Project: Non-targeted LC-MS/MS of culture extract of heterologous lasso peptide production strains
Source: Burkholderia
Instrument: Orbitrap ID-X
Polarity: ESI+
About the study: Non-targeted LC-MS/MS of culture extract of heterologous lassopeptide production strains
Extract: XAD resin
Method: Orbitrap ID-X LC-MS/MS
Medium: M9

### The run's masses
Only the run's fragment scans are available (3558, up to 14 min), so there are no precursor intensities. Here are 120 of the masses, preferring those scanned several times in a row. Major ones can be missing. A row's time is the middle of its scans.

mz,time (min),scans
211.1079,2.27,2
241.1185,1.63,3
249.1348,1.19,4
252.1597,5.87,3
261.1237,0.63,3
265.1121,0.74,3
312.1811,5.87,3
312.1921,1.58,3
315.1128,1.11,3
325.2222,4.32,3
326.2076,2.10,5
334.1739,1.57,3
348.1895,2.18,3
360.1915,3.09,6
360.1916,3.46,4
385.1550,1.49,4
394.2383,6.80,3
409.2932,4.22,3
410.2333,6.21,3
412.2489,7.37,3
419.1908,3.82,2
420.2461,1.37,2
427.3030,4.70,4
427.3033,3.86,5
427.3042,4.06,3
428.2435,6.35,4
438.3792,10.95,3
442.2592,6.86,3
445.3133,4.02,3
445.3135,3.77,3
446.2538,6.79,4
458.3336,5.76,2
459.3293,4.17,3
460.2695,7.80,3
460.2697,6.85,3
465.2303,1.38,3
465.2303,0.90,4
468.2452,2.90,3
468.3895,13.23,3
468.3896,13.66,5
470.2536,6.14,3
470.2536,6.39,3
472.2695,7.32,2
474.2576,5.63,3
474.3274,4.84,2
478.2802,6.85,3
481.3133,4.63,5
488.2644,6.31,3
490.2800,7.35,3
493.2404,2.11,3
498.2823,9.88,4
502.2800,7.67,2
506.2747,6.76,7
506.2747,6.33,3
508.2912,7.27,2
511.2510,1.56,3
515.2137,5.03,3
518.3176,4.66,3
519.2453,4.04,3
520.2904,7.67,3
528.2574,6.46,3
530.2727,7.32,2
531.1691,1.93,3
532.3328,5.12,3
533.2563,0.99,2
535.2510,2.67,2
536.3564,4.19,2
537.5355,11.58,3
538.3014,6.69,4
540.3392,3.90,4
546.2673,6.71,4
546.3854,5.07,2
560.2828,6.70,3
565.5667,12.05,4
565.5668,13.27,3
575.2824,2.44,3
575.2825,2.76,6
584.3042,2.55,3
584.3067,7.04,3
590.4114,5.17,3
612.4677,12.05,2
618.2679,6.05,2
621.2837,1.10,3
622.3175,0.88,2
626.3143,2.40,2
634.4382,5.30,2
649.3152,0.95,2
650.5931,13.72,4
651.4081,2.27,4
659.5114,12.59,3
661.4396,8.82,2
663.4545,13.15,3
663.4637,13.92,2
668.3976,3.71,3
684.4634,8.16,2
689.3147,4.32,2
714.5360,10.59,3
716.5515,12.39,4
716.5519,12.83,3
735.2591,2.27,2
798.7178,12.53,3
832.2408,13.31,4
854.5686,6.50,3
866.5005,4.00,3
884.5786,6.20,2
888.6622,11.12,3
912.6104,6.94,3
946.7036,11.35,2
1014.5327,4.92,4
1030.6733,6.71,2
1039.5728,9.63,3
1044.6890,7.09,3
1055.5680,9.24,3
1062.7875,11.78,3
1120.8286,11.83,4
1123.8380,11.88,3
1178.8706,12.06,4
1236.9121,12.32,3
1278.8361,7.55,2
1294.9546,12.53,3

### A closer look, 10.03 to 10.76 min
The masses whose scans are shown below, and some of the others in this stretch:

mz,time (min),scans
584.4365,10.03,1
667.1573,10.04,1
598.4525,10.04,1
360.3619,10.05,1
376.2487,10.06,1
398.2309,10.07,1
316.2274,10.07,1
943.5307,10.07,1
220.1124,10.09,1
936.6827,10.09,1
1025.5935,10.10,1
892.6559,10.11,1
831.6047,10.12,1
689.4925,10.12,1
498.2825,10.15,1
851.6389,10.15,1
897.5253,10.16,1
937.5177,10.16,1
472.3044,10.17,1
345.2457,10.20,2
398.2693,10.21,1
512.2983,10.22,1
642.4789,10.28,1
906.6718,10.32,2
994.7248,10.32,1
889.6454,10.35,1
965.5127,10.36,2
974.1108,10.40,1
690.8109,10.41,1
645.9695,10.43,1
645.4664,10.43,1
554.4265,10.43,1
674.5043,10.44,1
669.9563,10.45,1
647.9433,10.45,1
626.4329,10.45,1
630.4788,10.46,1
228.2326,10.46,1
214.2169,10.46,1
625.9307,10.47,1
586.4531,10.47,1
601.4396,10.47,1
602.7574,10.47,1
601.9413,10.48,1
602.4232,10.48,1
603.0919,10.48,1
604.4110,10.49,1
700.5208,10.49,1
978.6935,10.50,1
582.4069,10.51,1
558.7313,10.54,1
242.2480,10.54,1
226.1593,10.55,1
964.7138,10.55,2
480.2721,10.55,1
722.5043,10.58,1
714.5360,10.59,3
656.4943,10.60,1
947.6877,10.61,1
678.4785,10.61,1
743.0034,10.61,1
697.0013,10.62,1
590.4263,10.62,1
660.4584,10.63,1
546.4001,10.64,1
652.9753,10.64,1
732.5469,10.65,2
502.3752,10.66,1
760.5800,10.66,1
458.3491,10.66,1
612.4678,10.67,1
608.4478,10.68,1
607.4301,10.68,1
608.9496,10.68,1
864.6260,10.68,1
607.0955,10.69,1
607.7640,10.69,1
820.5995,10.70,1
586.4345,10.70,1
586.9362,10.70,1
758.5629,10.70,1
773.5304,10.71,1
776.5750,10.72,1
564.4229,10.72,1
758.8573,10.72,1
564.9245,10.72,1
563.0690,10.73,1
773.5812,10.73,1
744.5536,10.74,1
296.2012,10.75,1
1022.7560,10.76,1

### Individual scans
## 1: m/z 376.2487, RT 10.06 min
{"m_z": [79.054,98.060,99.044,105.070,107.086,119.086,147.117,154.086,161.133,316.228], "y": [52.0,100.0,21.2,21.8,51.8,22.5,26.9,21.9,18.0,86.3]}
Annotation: Composition C22H34NO4+; not identified further. Confidence 1.00.
Fragment ions:
79.054: C6H7+
98.060: C5H8NO+
99.044: C5H7O2+
105.070: C8H9+
107.086: C8H11+
119.086: C9H11+
147.117: C11H15+
154.086: C8H12NO2+
161.133: C12H17+
316.228: C20H30NO2+ loss of C2H4O2

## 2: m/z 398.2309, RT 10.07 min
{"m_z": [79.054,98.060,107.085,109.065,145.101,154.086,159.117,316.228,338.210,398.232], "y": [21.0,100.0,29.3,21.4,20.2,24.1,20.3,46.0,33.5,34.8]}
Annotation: C22H33NNaO4+; most likely C22H33NO4 as [M+Na]+. No structure assigned. Confidence 0.95.
Fragment ions:
79.054: C6H7+
98.060: C5H8NO+
107.085: C8H11+
109.065: C7H9O+
145.101: C11H13+
154.086: C8H12NO2+
159.117: C12H15+
398.232: precursor

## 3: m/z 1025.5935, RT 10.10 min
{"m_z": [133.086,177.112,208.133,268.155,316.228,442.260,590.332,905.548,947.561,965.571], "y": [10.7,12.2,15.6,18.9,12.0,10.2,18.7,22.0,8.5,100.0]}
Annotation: Precursor loses C2H4O2 to 965.571. Formula: undetermined. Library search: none.

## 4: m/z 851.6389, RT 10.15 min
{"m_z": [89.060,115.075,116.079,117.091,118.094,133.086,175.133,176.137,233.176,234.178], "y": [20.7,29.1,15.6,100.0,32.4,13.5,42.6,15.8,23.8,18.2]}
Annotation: Fragments with one fitting formula: 117.091 C6H13O2+, 115.075 C6H11O2+, 89.060 C4H9O2+. Often a marker: 89.060 (polyethylene glycol unit); isomers are possible. Formula: undetermined. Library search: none.

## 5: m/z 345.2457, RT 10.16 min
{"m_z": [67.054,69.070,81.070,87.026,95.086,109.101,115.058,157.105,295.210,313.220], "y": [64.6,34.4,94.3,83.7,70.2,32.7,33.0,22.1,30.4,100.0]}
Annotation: Fragments with one fitting formula: 109.101 C8H13+, 95.086 C7H11+, 81.070 C6H9+, 69.070 C5H9+, 67.054 C5H7+. Formula: undetermined. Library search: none.

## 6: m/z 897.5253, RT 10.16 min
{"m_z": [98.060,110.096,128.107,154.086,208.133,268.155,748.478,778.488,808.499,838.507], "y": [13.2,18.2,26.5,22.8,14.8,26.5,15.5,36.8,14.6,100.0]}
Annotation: Fragments with one fitting formula: 154.086 C8H12NO2+, 128.107 C7H14NO+, 110.096 C7H12N+, 98.060 C5H8NO+. Formula: undetermined. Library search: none.

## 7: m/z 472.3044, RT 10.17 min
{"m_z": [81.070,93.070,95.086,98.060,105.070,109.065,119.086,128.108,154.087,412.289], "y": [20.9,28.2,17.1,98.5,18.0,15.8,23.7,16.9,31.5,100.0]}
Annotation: Ion formula probably C21H47NO8P+. Another ion of the same compound would help confirm this. Confidence 0.62.
Fragment ions:
81.070: C6H9+
93.070: C7H9+
95.086: C7H11+
98.060: C5H8NO+
105.070: C8H9+
109.065: C7H9O+
119.086: C9H11+
128.108: C7H14NO+

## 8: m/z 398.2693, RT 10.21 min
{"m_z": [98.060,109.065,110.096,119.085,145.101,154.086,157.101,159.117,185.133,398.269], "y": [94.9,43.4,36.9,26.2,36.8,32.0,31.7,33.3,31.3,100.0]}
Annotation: Ion formula probably C25H36NO3+. Confidence 0.59.
Fragment ions:
98.060: C5H8NO+
109.065: C7H9O+
110.096: C7H12N+
119.085: C9H11+
145.101: C11H13+
154.086: C8H12NO2+
157.101: C12H13+
159.117: C12H15+
185.133: C14H17+
398.269: precursor

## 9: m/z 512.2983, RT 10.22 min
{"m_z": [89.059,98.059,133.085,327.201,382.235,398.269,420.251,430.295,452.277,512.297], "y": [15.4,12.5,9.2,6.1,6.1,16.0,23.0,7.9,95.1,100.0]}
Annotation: Tentatively the lipid LPC 15:1;O2 or its isomer PC O-15:1;O2 (C23H46NO9P, [M+H]+). This spectrum alone may not be enough to confirm it. Confidence 0.58.
Fragment ions:
89.059: C4H9O2+
98.059: C5H8NO+
382.235: C17H37NO6P+
420.251: C20H39NO6P+ loss of C3H8O3
452.277: C21H43NO7P+ loss of C2H4O2
512.297: precursor

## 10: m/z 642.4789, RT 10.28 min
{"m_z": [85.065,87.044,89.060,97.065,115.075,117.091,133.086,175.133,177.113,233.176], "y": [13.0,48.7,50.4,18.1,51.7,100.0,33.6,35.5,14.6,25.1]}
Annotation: C32H68NO11+; most likely C32H64O11 as [M+NH4]+. No structure assigned. Confidence 0.87.
Fragment ions:
85.065: C5H9O+
87.044: C4H7O2+
89.060: C4H9O2+
97.065: C6H9O+
115.075: C6H11O2+
117.091: C6H13O2+
175.133: C9H19O3+
177.113: C8H17O4+

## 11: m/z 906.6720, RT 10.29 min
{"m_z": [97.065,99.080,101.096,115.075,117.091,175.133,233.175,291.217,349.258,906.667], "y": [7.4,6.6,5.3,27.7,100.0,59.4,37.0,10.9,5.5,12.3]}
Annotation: [M+NH4]+ of C45H92O16; a weak lead is CC(O)COC(C)COC(C)COC(C)COC(C)COC(C)COC(C)COC(C)COC(C)COC(C)COC(C)COC(C)COC(C)COC(C)COC(C)CO or something close to it. Confidence 0.52. Likely class: Organooxygen compounds.
Fragment ions:
97.065: C6H9O+
99.080: C6H11O+
101.096: C6H13O+
115.075: C6H11O2+
117.091: C6H13O2+
175.133: C9H19O3+
233.175: C12H25O4+
291.217: C15H31O5+
349.258: C18H37O6+
906.667: precursor
Structure candidates for C45H92O16 [M+NH4]+, most likely first:
CC(O)COC(C)COC(C)COC(C)COC(C)COC(C)COC(C)COC(C)COC(C)COC(C)COC(C)COC(C)COC(C)COC(C)COC(C)CO (45%)
other (55%)

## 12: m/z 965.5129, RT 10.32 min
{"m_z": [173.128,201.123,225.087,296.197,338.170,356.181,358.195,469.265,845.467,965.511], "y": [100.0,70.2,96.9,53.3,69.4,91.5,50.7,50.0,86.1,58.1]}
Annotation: Fragments with one fitting formula: 173.128 C8H17N2O2+. Formula: undetermined. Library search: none.

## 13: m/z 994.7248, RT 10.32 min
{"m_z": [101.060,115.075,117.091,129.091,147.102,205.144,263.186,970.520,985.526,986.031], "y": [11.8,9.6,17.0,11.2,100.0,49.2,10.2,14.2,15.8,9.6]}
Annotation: Fragments with one fitting formula: 147.102 C7H15O3+, 129.091 C7H13O2+, 117.091 C6H13O2+, 115.075 C6H11O2+, 101.060 C5H9O2+. Formula: undetermined. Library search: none.

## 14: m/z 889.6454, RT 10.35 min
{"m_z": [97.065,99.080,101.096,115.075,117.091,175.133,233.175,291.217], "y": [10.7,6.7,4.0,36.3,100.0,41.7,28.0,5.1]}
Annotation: Elutes with scan 11, and together they fit one molecule, C45H92O16, as [M+NH4]+ there and [M+H]+ here. [M+H]+ of C45H92O16, probably CC(O)COC(C)COC(C)COC(C)COC(C)COC(C)COC(C)COC(C)COC(C)COC(C)COC(C)COC(C)COC(C)COC(C)COC(C)CO. Confidence 0.74.
Fragment ions:
97.065: C6H9O+
99.080: C6H11O+
115.075: C6H11O2+
117.091: C6H13O2+
175.133: C9H19O3+
233.175: C12H25O4+
291.217: C15H31O5+
Structure candidates for C45H92O16 [M+H]+, most likely first:
CC(O)COC(C)COC(C)COC(C)COC(C)COC(C)COC(C)COC(C)COC(C)COC(C)COC(C)COC(C)COC(C)COC(C)COC(C)CO (74%)
other (26%)

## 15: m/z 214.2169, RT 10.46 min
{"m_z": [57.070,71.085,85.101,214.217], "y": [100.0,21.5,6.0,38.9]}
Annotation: Composition C13H28NO+; not identified further. Confidence 1.00.
Fragment ions:
57.070: C4H9+
71.085: C5H11+
85.101: C6H13+
214.217: precursor

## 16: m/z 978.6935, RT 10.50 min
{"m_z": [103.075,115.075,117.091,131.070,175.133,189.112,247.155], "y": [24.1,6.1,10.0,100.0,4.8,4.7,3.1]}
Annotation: Fragments with one fitting formula: 131.070 C6H11O3+, 117.091 C6H13O2+, 115.075 C6H11O2+, 103.075 C5H11O2+. Formula: undetermined. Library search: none.

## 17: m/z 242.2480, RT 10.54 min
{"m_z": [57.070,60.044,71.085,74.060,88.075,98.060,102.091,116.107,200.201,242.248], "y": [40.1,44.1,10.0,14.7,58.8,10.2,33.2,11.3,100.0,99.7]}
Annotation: C15H32NO+; most likely C15H31NO as [M+H]+. No structure assigned. Confidence 0.95. Likely class: Fatty Acyls.
Fragment ions:
57.070: C4H9+
60.044: C2H6NO+
71.085: C5H11+
74.060: C3H8NO+
88.075: C4H10NO+
102.091: C5H12NO+
116.107: C6H14NO+
200.201: C12H26NO+ loss of C3H6
242.248: precursor

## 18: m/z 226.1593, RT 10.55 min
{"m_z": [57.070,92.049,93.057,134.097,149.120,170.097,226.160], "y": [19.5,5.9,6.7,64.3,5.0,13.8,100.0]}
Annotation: Composition C16H20N+; not identified further. Confidence 1.00.
Fragment ions:
57.070: C4H9+
92.049: C6H6N+
93.057: C6H7N+•
134.097: C9H12N+ loss of C7H8
170.097: C12H12N+ loss of C4H8
226.160: precursor

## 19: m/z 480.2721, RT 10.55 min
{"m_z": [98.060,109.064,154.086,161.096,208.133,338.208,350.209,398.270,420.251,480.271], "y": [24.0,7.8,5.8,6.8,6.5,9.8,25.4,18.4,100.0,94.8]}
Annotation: C27H39NNaO5+; most likely C27H39NO5 as [M+Na]+. No structure assigned. Confidence 0.98.
Fragment ions:
98.060: C5H8NO+
109.064: C7H9O+
154.086: C8H12NO2+
161.096: C11H13O+
208.133: C12H18NO2+
338.208: C20H29NNaO2+
350.209: C21H29NNaO2+
398.270: C25H36NO3+ loss of C2H3NaO2
420.251: C25H35NNaO3+ loss of C2H4O2
480.271: precursor

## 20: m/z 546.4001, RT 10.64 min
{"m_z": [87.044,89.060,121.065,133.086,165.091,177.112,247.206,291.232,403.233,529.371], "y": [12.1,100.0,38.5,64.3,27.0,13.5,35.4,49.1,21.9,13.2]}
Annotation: [M+NH4]+ of C29H52O8; a weak lead is CCCCCCCCCc1ccc(OCCOCCOCCOCCOCCOCCOCCO)cc1 or something close to it. Confidence 0.52. Likely class: Benzene and substituted derivatives.
Fragment ions:
87.044: C4H7O2+
121.065: C8H9O+
165.091: C10H13O2+
247.206: C17H27O+
291.232: C19H31O2+
403.233: C20H35O8+
529.371: C29H53O8+ loss of NH3
Structure candidates for C29H52O8 [M+NH4]+, most likely first:
CCCCCCCCCc1ccc(OCCOCCOCCOCCOCCOCCOCCO)cc1 (22%)
CCCCCCC(C)(C)c1ccc(OCCOCCOCCOCCOCCOCCOCCO)cc1 (18%)
other (60%)

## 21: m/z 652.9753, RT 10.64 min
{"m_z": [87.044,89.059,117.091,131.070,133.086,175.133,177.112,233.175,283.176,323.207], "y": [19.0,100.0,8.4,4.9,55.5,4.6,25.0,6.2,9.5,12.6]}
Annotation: Fragments with one fitting formula: 117.091 C6H13O2+, 89.059 C4H9O2+, 87.044 C4H7O2+. Often a marker: 89.059 (polyethylene glycol unit); isomers are possible. Formula: undetermined. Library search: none.

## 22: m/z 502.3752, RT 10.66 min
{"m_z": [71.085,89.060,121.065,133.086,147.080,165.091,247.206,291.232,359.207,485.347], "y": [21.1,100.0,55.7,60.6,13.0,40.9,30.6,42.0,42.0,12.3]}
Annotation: C27H52NO7+; most likely C27H48O7 as [M+NH4]+. No structure assigned. Confidence 1.00. Likely class: Benzene and substituted derivatives.
Fragment ions:
71.085: C5H11+
121.065: C8H9O+
147.080: C10H11O+
165.091: C10H13O2+
247.206: C17H27O+
359.207: C18H31O7+
485.347: C27H49O7+ loss of NH3
Structure candidates for C27H48O7 [M+NH4]+, most likely first:
CCCCCCC(C)(C)c1ccc(OCCOCCOCCOCCOCCOCCO)cc1 (21%)
CCCCCCCCCc1ccc(OCCOCCOCCOCCOCCOCCO)cc1 (14%)
other (65%)

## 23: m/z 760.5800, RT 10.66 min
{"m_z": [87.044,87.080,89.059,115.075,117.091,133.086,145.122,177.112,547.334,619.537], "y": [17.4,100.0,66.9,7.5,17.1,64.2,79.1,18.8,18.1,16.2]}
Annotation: C38H82NO13+; most likely C38H78O13 as [M+NH4]+. No structure assigned. Confidence 0.74.
Fragment ions:
87.044: C4H7O2+
87.080: C5H11O+
89.059: C4H9O2+
115.075: C6H11O2+
117.091: C6H13O2+
145.122: C8H17O2+
177.112: C8H17O4+
547.334: C24H51O13+

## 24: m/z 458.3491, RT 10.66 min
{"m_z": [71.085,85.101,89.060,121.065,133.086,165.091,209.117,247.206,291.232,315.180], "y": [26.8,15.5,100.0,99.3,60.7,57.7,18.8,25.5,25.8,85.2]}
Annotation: C25H48NO6+; most likely C25H44O6 as [M+NH4]+. No structure assigned. Confidence 0.99. Likely class: Benzene and substituted derivatives.
Fragment ions:
71.085: C5H11+
85.101: C6H13+
121.065: C8H9O+
165.091: C10H13O2+
209.117: C12H17O3+
247.206: C17H27O+
315.180: C16H27O6+
Structure candidates for C25H44O6 [M+NH4]+, most likely first:
CCCCCCC(C)(C)c1ccc(OCCOCCOCCOCCOCCO)cc1 (28%)
CCCCCCCCCc1ccc(OCCOCCOCCOCCOCCO)cc1 (14%)
other (58%)

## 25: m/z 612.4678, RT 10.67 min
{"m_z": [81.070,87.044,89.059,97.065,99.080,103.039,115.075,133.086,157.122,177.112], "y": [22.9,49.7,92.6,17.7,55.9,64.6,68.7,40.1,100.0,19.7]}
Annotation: Fragments with one fitting formula: 157.122 C9H17O2+, 115.075 C6H11O2+, 103.039 C4H7O3+, 99.080 C6H11O+, 97.065 C6H9O+, 89.059 C4H9O2+, 87.044 C4H7O2+, 81.070 C6H9+. Often a marker: 89.059 (polyethylene glycol unit); isomers are possible. Tentative formulas, best first: C31H66NO10+ 0.13. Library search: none.

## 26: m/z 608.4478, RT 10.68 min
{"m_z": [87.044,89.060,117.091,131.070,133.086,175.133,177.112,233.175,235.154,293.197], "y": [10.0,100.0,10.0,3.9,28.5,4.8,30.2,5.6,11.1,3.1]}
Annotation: Fragments with one fitting formula: 117.091 C6H13O2+, 89.060 C4H9O2+, 87.044 C4H7O2+. Often a marker: 89.060 (polyethylene glycol unit); isomers are possible. Tentative formulas, best first: C30H62N3O9+ 0.15. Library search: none.

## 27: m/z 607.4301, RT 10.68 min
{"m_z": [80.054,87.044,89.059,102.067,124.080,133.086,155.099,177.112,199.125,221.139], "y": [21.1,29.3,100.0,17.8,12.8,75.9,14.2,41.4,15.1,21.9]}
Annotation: Fragments with one fitting formula: 89.059 C4H9O2+, 87.044 C4H7O2+. Often a marker: 89.059 (polyethylene glycol unit); isomers are possible. Formula: undetermined. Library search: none.

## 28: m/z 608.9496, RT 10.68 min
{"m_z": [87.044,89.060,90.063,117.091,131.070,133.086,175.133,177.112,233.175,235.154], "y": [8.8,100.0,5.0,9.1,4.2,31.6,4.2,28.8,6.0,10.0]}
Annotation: Fragments with one fitting formula: 117.091 C6H13O2+, 89.060 C4H9O2+, 87.044 C4H7O2+. Often a marker: 89.060 (polyethylene glycol unit); isomers are possible. Formula: undetermined. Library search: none.

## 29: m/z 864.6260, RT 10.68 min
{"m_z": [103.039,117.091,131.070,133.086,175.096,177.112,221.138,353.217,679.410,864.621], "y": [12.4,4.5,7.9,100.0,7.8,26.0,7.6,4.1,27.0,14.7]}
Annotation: C42H90NO16+; most likely C42H86O16 as [M+NH4]+. No structure assigned. Confidence 0.80.
Fragment ions:
103.039: C4H7O3+
117.091: C6H13O2+
131.070: C6H11O3+
175.096: C8H15O4+
177.112: C8H17O4+
221.138: C10H21O5+
353.217: C16H33O8+
679.410: C30H63O16+
864.621: precursor
Structure candidates for C42H86O16 [M+NH4]+, most likely first:
CCCCCCCCCCCCOCCOCCOCCOCCOCCOCCOCCOCCOCCOCCOCCOCCOCCOCCOCCO (50%)
other (50%)

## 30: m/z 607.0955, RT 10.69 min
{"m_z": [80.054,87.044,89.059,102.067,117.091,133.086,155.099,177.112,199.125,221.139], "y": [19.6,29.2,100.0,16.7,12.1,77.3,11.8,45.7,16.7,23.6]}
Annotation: Fragments with one fitting formula: 117.091 C6H13O2+, 89.059 C4H9O2+, 87.044 C4H7O2+. Often a marker: 89.059 (polyethylene glycol unit); isomers are possible. Formula: undetermined. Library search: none.

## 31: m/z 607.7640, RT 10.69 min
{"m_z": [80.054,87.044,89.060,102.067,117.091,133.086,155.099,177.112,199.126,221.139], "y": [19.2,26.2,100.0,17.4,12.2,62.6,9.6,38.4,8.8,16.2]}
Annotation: Fragments with one fitting formula: 117.091 C6H13O2+, 89.060 C4H9O2+, 87.044 C4H7O2+. Often a marker: 89.060 (polyethylene glycol unit); isomers are possible. Formula: undetermined. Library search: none.

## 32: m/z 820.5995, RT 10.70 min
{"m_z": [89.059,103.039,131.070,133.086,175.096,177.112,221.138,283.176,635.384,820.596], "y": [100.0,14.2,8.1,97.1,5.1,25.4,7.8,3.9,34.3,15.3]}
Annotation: Ion formula probably C40H86NO15+. This spectrum alone may not be enough to confirm it. Confidence 0.69.
Fragment ions:
89.059: C4H9O2+
103.039: C4H7O3+
131.070: C6H11O3+
175.096: C8H15O4+
177.112: C8H17O4+
221.138: C10H21O5+
635.384: C28H59O15+
820.596: precursor

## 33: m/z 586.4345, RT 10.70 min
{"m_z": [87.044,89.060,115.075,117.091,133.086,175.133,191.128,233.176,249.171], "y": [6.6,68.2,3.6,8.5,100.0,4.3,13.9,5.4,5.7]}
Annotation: Fragments with one fitting formula: 117.091 C6H13O2+, 89.060 C4H9O2+, 87.044 C4H7O2+. Often a marker: 89.060 (polyethylene glycol unit); isomers are possible. Formula: undetermined. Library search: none.

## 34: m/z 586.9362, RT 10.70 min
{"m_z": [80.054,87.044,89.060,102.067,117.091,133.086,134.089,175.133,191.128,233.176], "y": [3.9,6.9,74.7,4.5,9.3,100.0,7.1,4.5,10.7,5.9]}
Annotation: Fragments with one fitting formula: 117.091 C6H13O2+, 89.060 C4H9O2+, 87.044 C4H7O2+. Often a marker: 89.060 (polyethylene glycol unit); isomers are possible. Formula: undetermined. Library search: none.

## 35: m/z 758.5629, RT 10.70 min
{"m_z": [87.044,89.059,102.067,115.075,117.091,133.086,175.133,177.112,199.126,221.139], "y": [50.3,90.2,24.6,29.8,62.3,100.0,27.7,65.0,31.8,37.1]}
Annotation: Ion formula probably C38H80NO13+. This spectrum alone may not be enough to confirm it. Confidence 0.63.
Fragment ions:
87.044: C4H7O2+
89.059: C4H9O2+
115.075: C6H11O2+
117.091: C6H13O2+
175.133: C9H19O3+
177.112: C8H17O4+
221.139: C10H21O5+
Structure candidates for C38H76O13 [M+NH4]+, most likely first:
CCCCCCCCCCCCCCCC(=O)OCCOCCOCCOCCOCCOCCOCCOCCOCCOCCOCCO (33%)
other (67%)

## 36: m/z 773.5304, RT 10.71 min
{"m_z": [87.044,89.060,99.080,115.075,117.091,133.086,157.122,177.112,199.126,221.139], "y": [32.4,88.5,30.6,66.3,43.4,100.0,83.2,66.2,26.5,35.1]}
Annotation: Fragments with one fitting formula: 157.122 C9H17O2+, 117.091 C6H13O2+, 115.075 C6H11O2+, 99.080 C6H11O+, 89.060 C4H9O2+, 87.044 C4H7O2+. Often a marker: 89.060 (polyethylene glycol unit); isomers are possible. Formula: undetermined. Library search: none.

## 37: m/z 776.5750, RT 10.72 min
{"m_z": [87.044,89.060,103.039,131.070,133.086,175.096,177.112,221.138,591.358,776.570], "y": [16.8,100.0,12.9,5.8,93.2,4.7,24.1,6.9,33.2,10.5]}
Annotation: Ion formula probably C38H82NO14+. Confidence 0.50. Likely class: Organooxygen compounds.
Fragment ions:
87.044: C4H7O2+
89.060: C4H9O2+
103.039: C4H7O3+
131.070: C6H11O3+
175.096: C8H15O4+
177.112: C8H17O4+
221.138: C10H21O5+
591.358: C26H55O14+
776.570: precursor
Structure candidates for C38H78O14 [M+NH4]+, most likely first:
CCCCCCCCCCCCOCCOCCOCCOCCOCCOCCOCCOCCOCCOCCOCCOCCOCCO (42%)
other (58%)

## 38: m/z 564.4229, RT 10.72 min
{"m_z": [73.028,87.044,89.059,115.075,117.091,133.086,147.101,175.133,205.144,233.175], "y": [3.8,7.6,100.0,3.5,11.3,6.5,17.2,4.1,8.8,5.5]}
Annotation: Fragments with one fitting formula: 147.101 C7H15O3+, 117.091 C6H13O2+, 89.059 C4H9O2+, 87.044 C4H7O2+. Often a marker: 89.059 (polyethylene glycol unit); isomers are possible. Tentative formulas, best first: C28H58N3O8+ 0.29. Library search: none.

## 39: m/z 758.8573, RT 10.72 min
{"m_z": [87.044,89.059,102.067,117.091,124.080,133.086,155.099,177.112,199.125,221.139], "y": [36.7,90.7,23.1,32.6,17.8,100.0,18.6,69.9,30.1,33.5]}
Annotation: Fragments with one fitting formula: 117.091 C6H13O2+, 89.059 C4H9O2+, 87.044 C4H7O2+. Often a marker: 89.059 (polyethylene glycol unit); isomers are possible. Formula: undetermined. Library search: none.

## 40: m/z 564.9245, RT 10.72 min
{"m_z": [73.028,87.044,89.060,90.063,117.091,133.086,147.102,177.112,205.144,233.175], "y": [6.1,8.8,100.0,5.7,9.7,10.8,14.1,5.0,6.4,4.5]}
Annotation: Fragments with one fitting formula: 147.102 C7H15O3+, 117.091 C6H13O2+, 89.060 C4H9O2+, 87.044 C4H7O2+, 73.028 C3H5O2+. Often a marker: 89.060 (polyethylene glycol unit); isomers are possible. Formula: undetermined. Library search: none.

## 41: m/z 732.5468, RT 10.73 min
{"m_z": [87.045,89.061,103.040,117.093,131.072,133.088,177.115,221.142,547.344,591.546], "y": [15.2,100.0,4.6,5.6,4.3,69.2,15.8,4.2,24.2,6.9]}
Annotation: Composition C36H78NO13+; not identified further. Another ion of the same compound would help confirm this.

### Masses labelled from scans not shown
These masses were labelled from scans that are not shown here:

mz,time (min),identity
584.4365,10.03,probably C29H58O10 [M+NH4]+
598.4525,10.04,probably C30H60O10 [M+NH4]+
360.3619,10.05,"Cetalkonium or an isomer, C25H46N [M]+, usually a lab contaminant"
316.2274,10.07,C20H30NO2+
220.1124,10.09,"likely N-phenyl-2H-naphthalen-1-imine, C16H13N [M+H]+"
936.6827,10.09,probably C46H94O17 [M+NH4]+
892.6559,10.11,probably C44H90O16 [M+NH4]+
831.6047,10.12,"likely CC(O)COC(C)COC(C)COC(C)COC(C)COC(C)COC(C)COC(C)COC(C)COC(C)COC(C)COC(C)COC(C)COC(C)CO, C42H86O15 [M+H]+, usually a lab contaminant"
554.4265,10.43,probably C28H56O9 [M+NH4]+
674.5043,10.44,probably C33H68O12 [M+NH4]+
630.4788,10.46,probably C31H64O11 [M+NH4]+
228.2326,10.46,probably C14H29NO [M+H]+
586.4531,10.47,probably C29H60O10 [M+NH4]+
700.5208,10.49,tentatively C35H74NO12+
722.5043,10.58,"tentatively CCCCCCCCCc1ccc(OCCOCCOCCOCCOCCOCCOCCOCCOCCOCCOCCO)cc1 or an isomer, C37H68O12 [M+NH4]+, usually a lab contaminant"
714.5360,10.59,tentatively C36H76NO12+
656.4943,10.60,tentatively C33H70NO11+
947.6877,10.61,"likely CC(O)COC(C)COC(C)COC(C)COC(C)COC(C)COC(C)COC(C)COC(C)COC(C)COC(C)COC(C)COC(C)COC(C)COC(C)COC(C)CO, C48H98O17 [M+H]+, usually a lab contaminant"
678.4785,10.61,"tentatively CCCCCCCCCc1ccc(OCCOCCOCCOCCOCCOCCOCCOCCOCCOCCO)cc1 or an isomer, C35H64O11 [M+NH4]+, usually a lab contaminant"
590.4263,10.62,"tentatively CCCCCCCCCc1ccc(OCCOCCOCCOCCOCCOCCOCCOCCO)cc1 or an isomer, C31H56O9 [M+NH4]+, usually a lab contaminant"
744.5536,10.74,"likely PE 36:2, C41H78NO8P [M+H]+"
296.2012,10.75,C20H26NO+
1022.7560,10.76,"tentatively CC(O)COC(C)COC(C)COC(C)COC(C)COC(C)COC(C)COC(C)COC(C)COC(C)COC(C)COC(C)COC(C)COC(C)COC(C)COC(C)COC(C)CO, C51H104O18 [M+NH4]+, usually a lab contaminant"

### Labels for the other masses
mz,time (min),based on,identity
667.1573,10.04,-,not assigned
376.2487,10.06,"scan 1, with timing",probably [M+H]+ of the molecule that gives 398.2309 (C22H33NO4)
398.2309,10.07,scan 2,probably C22H33NO4 [M+Na]+
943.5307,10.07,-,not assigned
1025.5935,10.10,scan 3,not assigned
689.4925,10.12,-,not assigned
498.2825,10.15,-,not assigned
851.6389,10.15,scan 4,not assigned
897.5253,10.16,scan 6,not assigned
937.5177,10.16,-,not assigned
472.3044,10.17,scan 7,tentatively C21H47NO8P+
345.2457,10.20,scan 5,not assigned
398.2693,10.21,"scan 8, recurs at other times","tentatively C25H36NO3+ (perhaps background, or a peak's tail)"
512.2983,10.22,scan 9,"tentatively LPC 15:1;O2 or its isomer PC O-15:1;O2, C23H46NO9P [M+H]+"
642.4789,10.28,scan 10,probably C32H64O11 [M+NH4]+
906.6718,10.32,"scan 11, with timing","probably [M+NH4]+ of the molecule that gives 889.6454 (C45H92O16), usually a lab contaminant"
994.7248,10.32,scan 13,not assigned
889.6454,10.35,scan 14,"likely CC(O)COC(C)COC(C)COC(C)COC(C)COC(C)COC(C)COC(C)COC(C)COC(C)COC(C)COC(C)COC(C)COC(C)COC(C)CO, C45H92O16 [M+H]+, usually a lab contaminant"
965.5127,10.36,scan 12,not assigned
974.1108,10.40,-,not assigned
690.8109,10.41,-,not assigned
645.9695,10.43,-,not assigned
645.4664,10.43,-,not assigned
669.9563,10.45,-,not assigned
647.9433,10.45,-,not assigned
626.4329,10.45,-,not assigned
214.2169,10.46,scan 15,C13H28NO+
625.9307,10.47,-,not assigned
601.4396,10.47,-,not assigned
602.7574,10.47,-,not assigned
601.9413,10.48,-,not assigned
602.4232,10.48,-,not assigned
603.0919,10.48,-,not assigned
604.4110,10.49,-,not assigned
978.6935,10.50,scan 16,not assigned
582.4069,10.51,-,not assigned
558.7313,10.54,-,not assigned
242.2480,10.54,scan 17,probably C15H31NO [M+H]+
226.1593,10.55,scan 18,C16H20N+
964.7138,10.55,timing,"probably [M+NH4]+ of the molecule that gives 947.6877 (C48H98O17), usually a lab contaminant"
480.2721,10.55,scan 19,probably C27H39NO5 [M+Na]+
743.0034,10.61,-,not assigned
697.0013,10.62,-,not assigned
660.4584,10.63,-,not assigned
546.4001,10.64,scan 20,"tentatively CCCCCCCCCc1ccc(OCCOCCOCCOCCOCCOCCOCCO)cc1 or an isomer, C29H52O8 [M+NH4]+, usually a lab contaminant"
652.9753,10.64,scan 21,not assigned
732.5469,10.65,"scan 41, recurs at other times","probably C36H78NO13+ (perhaps background, or a peak's tail)"
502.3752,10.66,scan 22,probably C27H48O7 [M+NH4]+
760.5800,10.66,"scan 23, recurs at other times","probably C38H78O13 [M+NH4]+ (perhaps background, or a peak's tail)"
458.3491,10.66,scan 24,probably C25H44O6 [M+NH4]+
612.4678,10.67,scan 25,not assigned
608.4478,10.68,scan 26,not assigned
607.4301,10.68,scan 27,not assigned
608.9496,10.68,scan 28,not assigned
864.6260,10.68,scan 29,probably C42H86O16 [M+NH4]+
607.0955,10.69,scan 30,not assigned
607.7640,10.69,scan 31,not assigned
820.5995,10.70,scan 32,tentatively C40H86NO15+
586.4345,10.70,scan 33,not assigned
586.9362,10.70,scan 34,not assigned
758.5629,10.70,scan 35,tentatively C38H80NO13+
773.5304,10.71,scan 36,not assigned
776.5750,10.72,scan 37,tentatively C38H82NO14+
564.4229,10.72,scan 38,not assigned
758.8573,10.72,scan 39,not assigned
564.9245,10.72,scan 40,not assigned
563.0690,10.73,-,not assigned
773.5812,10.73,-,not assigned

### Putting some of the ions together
- At 10.07 min, 2 masses probably come from one molecule, C22H33NO4: 398.2309 [M+Na]+ and 376.2487 [M+H]+.
- At 10.35 min, 2 masses probably come from one molecule, likely CC(O)COC(C)COC(C)COC(C)COC(C)COC(C)COC(C)COC(C)COC(C)COC(C)COC(C)COC(C)COC(C)COC(C)COC(C)CO (C45H92O16), usually a lab contaminant: 889.6454 [M+H]+ and 906.6718 [M+NH4]+.
- At 10.61 min, 2 masses probably come from one molecule, likely CC(O)COC(C)COC(C)COC(C)COC(C)COC(C)COC(C)COC(C)COC(C)COC(C)COC(C)COC(C)COC(C)COC(C)COC(C)COC(C)CO (C48H98O17), usually a lab contaminant: 947.6877 [M+H]+ and 964.7138 [M+NH4]+.